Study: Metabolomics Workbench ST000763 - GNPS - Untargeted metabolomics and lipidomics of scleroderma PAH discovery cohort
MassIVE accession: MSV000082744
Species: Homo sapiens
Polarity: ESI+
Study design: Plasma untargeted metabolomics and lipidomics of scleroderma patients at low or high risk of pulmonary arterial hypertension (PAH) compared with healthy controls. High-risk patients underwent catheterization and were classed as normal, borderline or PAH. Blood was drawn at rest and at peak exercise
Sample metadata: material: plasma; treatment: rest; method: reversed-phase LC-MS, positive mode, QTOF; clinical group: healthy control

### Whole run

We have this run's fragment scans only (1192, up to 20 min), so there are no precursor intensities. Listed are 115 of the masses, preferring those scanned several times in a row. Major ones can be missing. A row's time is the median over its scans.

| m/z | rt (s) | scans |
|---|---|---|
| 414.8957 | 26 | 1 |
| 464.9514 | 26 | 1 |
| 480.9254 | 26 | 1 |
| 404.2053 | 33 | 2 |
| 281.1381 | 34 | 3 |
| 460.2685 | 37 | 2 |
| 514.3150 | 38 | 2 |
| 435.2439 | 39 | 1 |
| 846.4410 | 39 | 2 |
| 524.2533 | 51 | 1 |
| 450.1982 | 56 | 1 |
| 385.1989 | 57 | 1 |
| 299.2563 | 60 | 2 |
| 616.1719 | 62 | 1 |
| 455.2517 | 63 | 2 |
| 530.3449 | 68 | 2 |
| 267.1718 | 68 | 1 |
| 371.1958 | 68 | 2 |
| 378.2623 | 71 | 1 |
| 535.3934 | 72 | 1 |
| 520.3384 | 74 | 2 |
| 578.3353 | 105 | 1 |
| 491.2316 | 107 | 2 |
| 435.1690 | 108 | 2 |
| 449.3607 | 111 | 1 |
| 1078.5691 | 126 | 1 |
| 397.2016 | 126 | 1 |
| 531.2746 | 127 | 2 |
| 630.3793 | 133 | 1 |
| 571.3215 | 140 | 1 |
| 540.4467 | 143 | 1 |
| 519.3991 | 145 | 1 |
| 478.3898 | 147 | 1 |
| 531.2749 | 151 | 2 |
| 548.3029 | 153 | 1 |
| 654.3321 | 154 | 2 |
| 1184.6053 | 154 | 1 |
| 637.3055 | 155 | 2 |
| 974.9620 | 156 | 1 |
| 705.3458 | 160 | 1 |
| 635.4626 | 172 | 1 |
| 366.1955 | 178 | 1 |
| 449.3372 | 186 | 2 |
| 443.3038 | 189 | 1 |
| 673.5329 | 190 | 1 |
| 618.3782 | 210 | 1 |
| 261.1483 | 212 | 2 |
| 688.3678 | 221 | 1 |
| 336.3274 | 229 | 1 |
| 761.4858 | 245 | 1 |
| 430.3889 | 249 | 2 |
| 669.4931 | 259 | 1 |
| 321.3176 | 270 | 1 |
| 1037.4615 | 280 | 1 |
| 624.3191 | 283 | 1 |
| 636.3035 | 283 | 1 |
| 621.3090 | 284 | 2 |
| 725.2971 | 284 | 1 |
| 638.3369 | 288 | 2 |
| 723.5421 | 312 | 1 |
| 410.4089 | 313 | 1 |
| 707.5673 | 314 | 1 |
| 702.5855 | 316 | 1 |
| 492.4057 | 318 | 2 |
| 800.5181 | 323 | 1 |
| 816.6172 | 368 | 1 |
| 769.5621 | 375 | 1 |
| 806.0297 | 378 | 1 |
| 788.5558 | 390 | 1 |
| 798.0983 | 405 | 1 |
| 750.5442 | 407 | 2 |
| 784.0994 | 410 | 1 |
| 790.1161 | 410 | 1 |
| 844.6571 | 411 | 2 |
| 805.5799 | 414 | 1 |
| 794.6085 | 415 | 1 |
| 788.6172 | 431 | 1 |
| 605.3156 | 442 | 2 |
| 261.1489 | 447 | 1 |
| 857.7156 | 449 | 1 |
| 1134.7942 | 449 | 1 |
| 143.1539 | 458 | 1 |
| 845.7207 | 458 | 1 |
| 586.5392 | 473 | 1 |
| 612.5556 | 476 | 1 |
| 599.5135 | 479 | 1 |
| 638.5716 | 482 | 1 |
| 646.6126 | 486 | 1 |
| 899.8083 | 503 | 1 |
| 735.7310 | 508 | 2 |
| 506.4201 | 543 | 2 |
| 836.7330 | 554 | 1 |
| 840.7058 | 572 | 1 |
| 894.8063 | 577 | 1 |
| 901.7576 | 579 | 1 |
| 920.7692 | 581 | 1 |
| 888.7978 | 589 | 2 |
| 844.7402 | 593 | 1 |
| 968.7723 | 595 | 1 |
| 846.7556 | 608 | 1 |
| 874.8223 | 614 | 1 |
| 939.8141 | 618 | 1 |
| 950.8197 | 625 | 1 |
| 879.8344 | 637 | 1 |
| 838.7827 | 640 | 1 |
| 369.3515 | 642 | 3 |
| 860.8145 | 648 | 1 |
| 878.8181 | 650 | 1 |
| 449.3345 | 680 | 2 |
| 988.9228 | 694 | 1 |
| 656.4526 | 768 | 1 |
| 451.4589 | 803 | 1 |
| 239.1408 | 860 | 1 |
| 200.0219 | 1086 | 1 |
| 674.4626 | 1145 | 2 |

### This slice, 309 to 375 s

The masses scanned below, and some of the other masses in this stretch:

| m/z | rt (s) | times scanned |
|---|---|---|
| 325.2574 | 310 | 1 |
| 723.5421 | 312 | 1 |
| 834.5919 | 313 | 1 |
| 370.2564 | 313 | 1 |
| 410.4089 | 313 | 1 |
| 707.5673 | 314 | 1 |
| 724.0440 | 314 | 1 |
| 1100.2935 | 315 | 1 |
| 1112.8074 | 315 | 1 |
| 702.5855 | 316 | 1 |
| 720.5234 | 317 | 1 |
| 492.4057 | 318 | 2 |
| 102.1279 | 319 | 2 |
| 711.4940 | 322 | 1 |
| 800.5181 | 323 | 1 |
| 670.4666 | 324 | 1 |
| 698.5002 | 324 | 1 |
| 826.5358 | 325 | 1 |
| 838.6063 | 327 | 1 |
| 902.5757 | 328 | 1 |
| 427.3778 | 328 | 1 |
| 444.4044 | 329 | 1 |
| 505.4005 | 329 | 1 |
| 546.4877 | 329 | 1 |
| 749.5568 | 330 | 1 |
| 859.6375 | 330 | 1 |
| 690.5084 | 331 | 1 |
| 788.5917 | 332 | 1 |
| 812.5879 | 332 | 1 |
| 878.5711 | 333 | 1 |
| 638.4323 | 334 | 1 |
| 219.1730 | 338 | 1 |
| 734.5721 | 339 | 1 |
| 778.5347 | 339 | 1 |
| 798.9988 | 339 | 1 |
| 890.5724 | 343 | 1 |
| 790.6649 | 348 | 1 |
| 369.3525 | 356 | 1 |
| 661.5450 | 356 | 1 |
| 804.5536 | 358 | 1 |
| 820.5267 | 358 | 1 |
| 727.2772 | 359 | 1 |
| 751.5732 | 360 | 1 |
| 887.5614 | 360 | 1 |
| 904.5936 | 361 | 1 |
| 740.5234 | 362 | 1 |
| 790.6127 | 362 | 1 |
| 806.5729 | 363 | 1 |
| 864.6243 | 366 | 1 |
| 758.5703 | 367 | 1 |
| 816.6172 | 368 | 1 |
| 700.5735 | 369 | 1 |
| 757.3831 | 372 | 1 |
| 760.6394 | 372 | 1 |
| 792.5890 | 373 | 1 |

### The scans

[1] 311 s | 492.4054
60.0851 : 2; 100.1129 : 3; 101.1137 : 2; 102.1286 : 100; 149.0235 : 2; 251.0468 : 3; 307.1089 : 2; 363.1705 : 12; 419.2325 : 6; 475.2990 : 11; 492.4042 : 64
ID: Best ion formula, uncertain: C30H54NO4+. The call may need more than this one scan. Confidence 0.59.

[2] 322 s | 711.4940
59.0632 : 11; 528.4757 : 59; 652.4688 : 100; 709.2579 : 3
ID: Best ion formula, uncertain: C42H67N2O7+. This ion alone may not settle the call. Confidence 0.83.
Assigned peaks:
  652.4688 C41H64O6+•

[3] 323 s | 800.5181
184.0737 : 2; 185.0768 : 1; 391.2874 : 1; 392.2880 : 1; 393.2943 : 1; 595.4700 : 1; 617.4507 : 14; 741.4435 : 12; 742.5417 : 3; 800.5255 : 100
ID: Tentatively the lipid PC 36:6 (C44H76NO8P, [M+Na]+). Confidence 0.60.
Assigned peaks:
  741.4435 C41H67NaO8P+ (loss of C3H9N)
  800.5255 C44H76NNaO8P+ precursor

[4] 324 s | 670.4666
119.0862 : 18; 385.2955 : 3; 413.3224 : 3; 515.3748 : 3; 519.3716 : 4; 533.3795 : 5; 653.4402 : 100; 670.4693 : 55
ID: C40H64NO7+; most likely C40H60O7 as [M+NH4]+. No structure assigned. Confidence 0.79.
Assigned peaks:
  119.0862 C9H11+
  519.3716 C31H51O6+ (loss of C9H13NO)
  653.4402 C40H61O7+ (loss of NH3)
  670.4693 C40H64NO7+ precursor

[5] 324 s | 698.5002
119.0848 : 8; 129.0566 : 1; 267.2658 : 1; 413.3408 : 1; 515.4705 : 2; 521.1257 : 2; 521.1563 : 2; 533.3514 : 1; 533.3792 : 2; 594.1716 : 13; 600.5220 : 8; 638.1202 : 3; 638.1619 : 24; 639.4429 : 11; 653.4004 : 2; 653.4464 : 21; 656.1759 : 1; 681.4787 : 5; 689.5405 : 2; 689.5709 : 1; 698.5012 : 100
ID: Precursor loses NH3 to 681.4787, C2H7N to 653.4464, H3PO4 to 600.5220. No confident formula. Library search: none.

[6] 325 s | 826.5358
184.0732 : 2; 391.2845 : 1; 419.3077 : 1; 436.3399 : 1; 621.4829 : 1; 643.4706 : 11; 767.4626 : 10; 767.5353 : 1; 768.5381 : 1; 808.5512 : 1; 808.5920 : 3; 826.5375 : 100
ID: C46H78NNaO8P+; most likely C46H78NO8P as [M+Na]+. No structure assigned. Confidence 0.98.
Assigned peaks:
  436.3399 C24H47NNaO4+
  767.4626 C43H69NaO8P+ (loss of C3H9N)
  767.5353 C45H77NaO6P+ (loss of CHNO2)
  826.5375 C46H78NNaO8P+ precursor

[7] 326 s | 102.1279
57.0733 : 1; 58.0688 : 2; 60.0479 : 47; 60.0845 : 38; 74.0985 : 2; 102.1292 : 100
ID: Best ion formula, uncertain: C6H16N+.

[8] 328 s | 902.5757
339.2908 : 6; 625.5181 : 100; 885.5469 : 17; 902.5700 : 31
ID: C47H85NO13P+; most likely C47H81O13P as [M+NH4]+. No structure assigned. Confidence 1.00.
Assigned peaks:
  339.2908 C21H39O3+
  885.5469 C47H82O13P+ (loss of NH3)
  902.5700 C47H85NO13P+ precursor

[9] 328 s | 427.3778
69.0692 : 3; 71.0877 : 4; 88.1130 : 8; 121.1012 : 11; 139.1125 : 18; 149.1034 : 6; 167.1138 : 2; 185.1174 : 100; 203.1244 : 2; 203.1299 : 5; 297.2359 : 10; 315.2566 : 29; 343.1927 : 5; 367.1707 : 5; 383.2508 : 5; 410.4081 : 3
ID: Fragments with one fitting formula: 139.1125 C9H15O+, 121.1012 C9H13+, 88.1130 C5H14N+. Tentative formulas, best first: C26H51O4+, score 0.50. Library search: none.

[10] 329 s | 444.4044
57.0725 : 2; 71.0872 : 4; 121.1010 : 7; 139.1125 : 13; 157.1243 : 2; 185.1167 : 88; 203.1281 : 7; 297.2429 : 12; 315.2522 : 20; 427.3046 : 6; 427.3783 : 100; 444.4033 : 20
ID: C26H54NO4+; most likely C26H50O4 as [M+NH4]+. No structure assigned. Confidence 1.00.
Assigned peaks:
  121.1010 C9H13+
  139.1125 C9H15O+
  185.1167 C10H17O3+
  203.1281 C10H19O4+
  315.2522 C18H35O4+ (loss of C8H19N)
  427.3783 C26H51O4+ (loss of NH3)
  444.4033 C26H54NO4+ precursor

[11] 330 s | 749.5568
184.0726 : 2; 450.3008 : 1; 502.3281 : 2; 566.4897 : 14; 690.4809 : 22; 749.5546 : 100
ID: C41H79N2NaO6P+; most likely C41H79N2O6P as [M+Na]+. No structure assigned. Confidence 0.99.
Assigned peaks:
  450.3008 C22H45NO6P+
  690.4809 C38H70NNaO6P+ (loss of C3H9N)
  749.5546 C41H79N2NaO6P+ precursor

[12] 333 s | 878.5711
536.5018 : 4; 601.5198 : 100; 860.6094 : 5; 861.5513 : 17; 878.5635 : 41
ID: [M+NH4]+ of PI 36:3, C45H81O13P (rule-based lipid annotation).
Assigned peaks:
  536.5018 C34H66NO3+
  601.5198 C39H69O4+
  861.5513 C45H82O13P+ (loss of NH3)

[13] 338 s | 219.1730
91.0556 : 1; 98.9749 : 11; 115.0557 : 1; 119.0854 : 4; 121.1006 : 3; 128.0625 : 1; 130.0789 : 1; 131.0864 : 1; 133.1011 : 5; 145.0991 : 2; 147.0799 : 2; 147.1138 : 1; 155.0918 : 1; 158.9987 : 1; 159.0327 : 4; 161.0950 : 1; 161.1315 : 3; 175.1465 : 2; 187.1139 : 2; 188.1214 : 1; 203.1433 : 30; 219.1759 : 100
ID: Ion formula C15H23O+; adduct and structure open. Confidence 1.00.
Assigned peaks:
  119.0854 C9H11+ (loss of C6H12O)
  121.1006 C9H13+ (loss of C6H10O)
  131.0864 C10H11+ (loss of C5H12O)
  133.1011 C10H13+ (loss of C5H10O)
  147.0799 C10H11O+ (loss of C5H12)
  203.1433 C14H19O+ (loss of CH4)
  219.1759 C15H23O+ precursor

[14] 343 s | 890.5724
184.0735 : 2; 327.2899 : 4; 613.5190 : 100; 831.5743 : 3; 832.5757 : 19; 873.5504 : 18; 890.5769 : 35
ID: Fragments are those of a phosphatidylinositol. Mass fits PI 37:4, C46H81O13P, as [M+NH4]+.
Assigned peaks:
  327.2899 C20H39O3+
  613.5190 C40H69O4+
  873.5504 C46H82O13P+ (loss of NH3)
  890.5769 C46H85NO13P+ precursor

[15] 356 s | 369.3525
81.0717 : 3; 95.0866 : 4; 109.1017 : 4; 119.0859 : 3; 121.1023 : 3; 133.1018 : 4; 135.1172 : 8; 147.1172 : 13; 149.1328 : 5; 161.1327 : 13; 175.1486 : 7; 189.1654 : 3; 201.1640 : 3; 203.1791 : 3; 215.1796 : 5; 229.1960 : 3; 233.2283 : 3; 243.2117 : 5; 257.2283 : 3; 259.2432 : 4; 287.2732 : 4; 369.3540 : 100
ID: Ion formula C27H45+; adduct and structure open. Confidence 1.00.
Assigned peaks:
  95.0866 C7H11+
  109.1017 C8H13+
  119.0859 C9H11+
  121.1023 C9H13+
  133.1018 C10H13+
  135.1172 C10H15+
  147.1172 C11H15+
  149.1328 C11H17+
  161.1327 C12H17+
  175.1486 C13H19+ (loss of C14H26)
  189.1654 C14H21+ (loss of C13H24)
  201.1640 C15H21+ (loss of C12H24)
  203.1791 C15H23+ (loss of C12H22)
  215.1796 C16H23+ (loss of C11H22)
  229.1960 C17H25+ (loss of C10H20)
  233.2283 C17H29+ (loss of C10H16)
  243.2117 C18H27+ (loss of C9H18)
  257.2283 C19H29+ (loss of C8H16)
  259.2432 C19H31+ (loss of C8H14)
  287.2732 C21H35+ (loss of C6H10)
  369.3540 C27H45+ precursor

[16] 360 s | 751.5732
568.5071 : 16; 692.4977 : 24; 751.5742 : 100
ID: [M+Na]+ of SM 36:2;O2, C41H81N2O6P. Confidence 0.90.
Assigned peaks:
  692.4977 C38H72NNaO6P+ (loss of C3H9N)
  751.5742 C41H81N2NaO6P+ precursor

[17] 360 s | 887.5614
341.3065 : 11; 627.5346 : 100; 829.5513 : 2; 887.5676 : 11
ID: Tentatively the lipid PI 38:4 (C47H83O13P, [M+H]+). Confidence 0.60.
Assigned peaks:
  341.3065 C21H41O3+
  627.5346 C41H71O4+
  887.5676 C47H84O13P+ precursor

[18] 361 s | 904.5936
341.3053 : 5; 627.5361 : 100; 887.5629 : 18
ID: Comes out with scan 17, and together they fit one molecule, C47H83O13P, as [M+H]+ there and [M+NH4]+ here. The ion is then C47H87NO13P+.
Assigned peaks:
  341.3053 C21H41O3+
  627.5361 C41H71O4+
  887.5629 C47H84O13P+ (loss of NH3)

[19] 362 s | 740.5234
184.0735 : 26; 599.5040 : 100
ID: Ion formula C41H75NO8P+; adduct and structure open. Confidence 0.93.
Assigned peaks:
  184.0735 C5H15NO4P+
  599.5040 C39H67O4+ (loss of C2H8NO4P)

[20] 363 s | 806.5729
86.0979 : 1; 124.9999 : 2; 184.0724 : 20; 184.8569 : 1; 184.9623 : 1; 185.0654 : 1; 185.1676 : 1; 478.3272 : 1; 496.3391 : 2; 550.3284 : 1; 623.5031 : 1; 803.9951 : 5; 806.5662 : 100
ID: Lipid: PC 38:6 (C46H80NO8P, [M+H]+).
Assigned peaks:
  124.9999 C2H6O4P+
  496.3391 C24H51NO7P+
  806.5662 C46H81NO8P+ precursor

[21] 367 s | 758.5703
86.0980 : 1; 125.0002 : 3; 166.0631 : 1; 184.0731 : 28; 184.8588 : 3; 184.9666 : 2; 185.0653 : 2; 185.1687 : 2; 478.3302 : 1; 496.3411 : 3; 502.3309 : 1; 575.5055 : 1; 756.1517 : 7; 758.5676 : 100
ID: Lipid: PC 34:2 (C42H80NO8P, [M+H]+).
Assigned peaks:
  125.0002 C2H6O4P+
  184.0731 C5H15NO4P+
  496.3411 C24H51NO7P+
  758.5676 C42H81NO8P+ precursor

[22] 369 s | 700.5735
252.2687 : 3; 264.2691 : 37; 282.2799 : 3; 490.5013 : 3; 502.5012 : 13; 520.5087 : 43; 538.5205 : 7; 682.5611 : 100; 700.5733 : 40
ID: Lipid: HexCer 18:1;O2/16:0 (C40H77NO8, [M+H]+).
Assigned peaks:
  264.2691 C18H34N+
  502.5012 C34H64NO+ (loss of C6H14O7)
  520.5087 C34H66NO2+ (loss of C6H12O6)
  538.5205 C34H68NO3+ (loss of C6H10O5)
  682.5611 C40H76NO7+ (loss of H2O)
  700.5733 C40H78NO8+ precursor

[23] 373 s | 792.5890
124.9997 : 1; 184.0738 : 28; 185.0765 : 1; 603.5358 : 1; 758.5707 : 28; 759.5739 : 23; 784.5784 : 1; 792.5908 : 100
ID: [M+H]+ of PC O-38:6, C46H82NO7P (rule-based lipid annotation).
Assigned peaks:
  184.0738 C5H15NO4P+
  792.5908 C46H83NO7P+ precursor

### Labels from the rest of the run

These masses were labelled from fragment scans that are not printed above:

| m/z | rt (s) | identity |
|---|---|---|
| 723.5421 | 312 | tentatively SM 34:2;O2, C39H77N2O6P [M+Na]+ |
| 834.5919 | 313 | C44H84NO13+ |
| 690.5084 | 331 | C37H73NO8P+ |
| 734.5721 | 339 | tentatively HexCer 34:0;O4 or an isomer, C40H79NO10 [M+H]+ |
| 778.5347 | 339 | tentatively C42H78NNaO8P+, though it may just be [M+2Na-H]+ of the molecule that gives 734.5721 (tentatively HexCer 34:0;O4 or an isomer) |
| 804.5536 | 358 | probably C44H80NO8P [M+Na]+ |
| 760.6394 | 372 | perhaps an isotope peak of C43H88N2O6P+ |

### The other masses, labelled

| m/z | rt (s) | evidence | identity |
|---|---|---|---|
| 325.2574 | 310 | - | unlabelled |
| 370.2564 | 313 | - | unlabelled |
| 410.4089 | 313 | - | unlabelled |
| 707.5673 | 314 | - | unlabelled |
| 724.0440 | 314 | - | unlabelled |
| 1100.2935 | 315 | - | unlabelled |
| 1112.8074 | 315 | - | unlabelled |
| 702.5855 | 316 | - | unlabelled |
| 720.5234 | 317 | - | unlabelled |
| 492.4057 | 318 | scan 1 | tentatively C30H54NO4+ |
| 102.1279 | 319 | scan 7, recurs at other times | tentatively C6H16N+ (perhaps background, or a peak's tail) |
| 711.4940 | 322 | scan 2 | tentatively C42H67N2O7+ |
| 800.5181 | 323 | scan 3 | tentatively PC 36:6, C44H76NO8P [M+Na]+ |
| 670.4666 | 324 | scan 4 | probably C40H60O7 [M+NH4]+ |
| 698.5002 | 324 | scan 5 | unlabelled |
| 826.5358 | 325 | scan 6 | probably C46H78NO8P [M+Na]+ |
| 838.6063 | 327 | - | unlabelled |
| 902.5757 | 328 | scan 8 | probably C47H81O13P [M+NH4]+ |
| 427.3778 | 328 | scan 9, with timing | probably [M+H]+ of the molecule that gives 444.4044 (C26H50O4) |
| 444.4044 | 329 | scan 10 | probably C26H50O4 [M+NH4]+ |
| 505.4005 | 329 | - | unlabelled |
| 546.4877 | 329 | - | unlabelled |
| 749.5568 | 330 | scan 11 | probably C41H79N2O6P [M+Na]+ |
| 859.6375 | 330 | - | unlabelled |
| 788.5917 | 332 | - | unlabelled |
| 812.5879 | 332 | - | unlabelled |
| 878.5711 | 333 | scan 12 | PI 36:3, C45H81O13P [M+NH4]+ |
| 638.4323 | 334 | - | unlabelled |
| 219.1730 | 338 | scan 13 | C15H23O+ |
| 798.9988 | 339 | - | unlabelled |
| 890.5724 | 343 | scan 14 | PI 37:4, C46H81O13P [M+NH4]+ |
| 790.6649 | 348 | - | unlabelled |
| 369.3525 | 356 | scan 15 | C27H45+ |
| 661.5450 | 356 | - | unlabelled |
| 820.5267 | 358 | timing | probably [M+K]+ of the molecule that gives 804.5536 (C44H80NO8P) |
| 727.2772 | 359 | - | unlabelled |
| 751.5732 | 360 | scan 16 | SM 36:2;O2, C41H81N2O6P [M+Na]+ |
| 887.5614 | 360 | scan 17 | tentatively PI 38:4, C47H83O13P [M+H]+ |
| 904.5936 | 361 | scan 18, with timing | probably [M+NH4]+ of the molecule that gives 887.5614 (tentatively PI 38:4) |
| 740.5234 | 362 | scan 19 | C41H75NO8P+ |
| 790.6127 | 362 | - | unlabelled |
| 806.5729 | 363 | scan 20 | PC 38:6, C46H80NO8P [M+H]+ |
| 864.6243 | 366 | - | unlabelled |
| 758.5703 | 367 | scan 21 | PC 34:2, C42H80NO8P [M+H]+ |
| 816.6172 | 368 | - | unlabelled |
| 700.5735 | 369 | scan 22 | HexCer 18:1;O2/16:0, C40H77NO8 [M+H]+ |
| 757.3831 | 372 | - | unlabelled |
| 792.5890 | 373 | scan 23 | PC O-38:6, C46H82NO7P [M+H]+ |

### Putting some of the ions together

- At 329 s, 2 masses probably come from one molecule, C26H50O4: 444.4044 [M+NH4]+ and 427.3778 [M+H]+.
- At 358 s, 2 masses probably come from one molecule, C44H80NO8P: 804.5536 [M+Na]+ and 820.5267 [M+K]+.
- At 360 s, 2 masses probably come from one molecule, tentatively PI 38:4 (C47H83O13P): 887.5614 [M+H]+ and 904.5936 [M+NH4]+.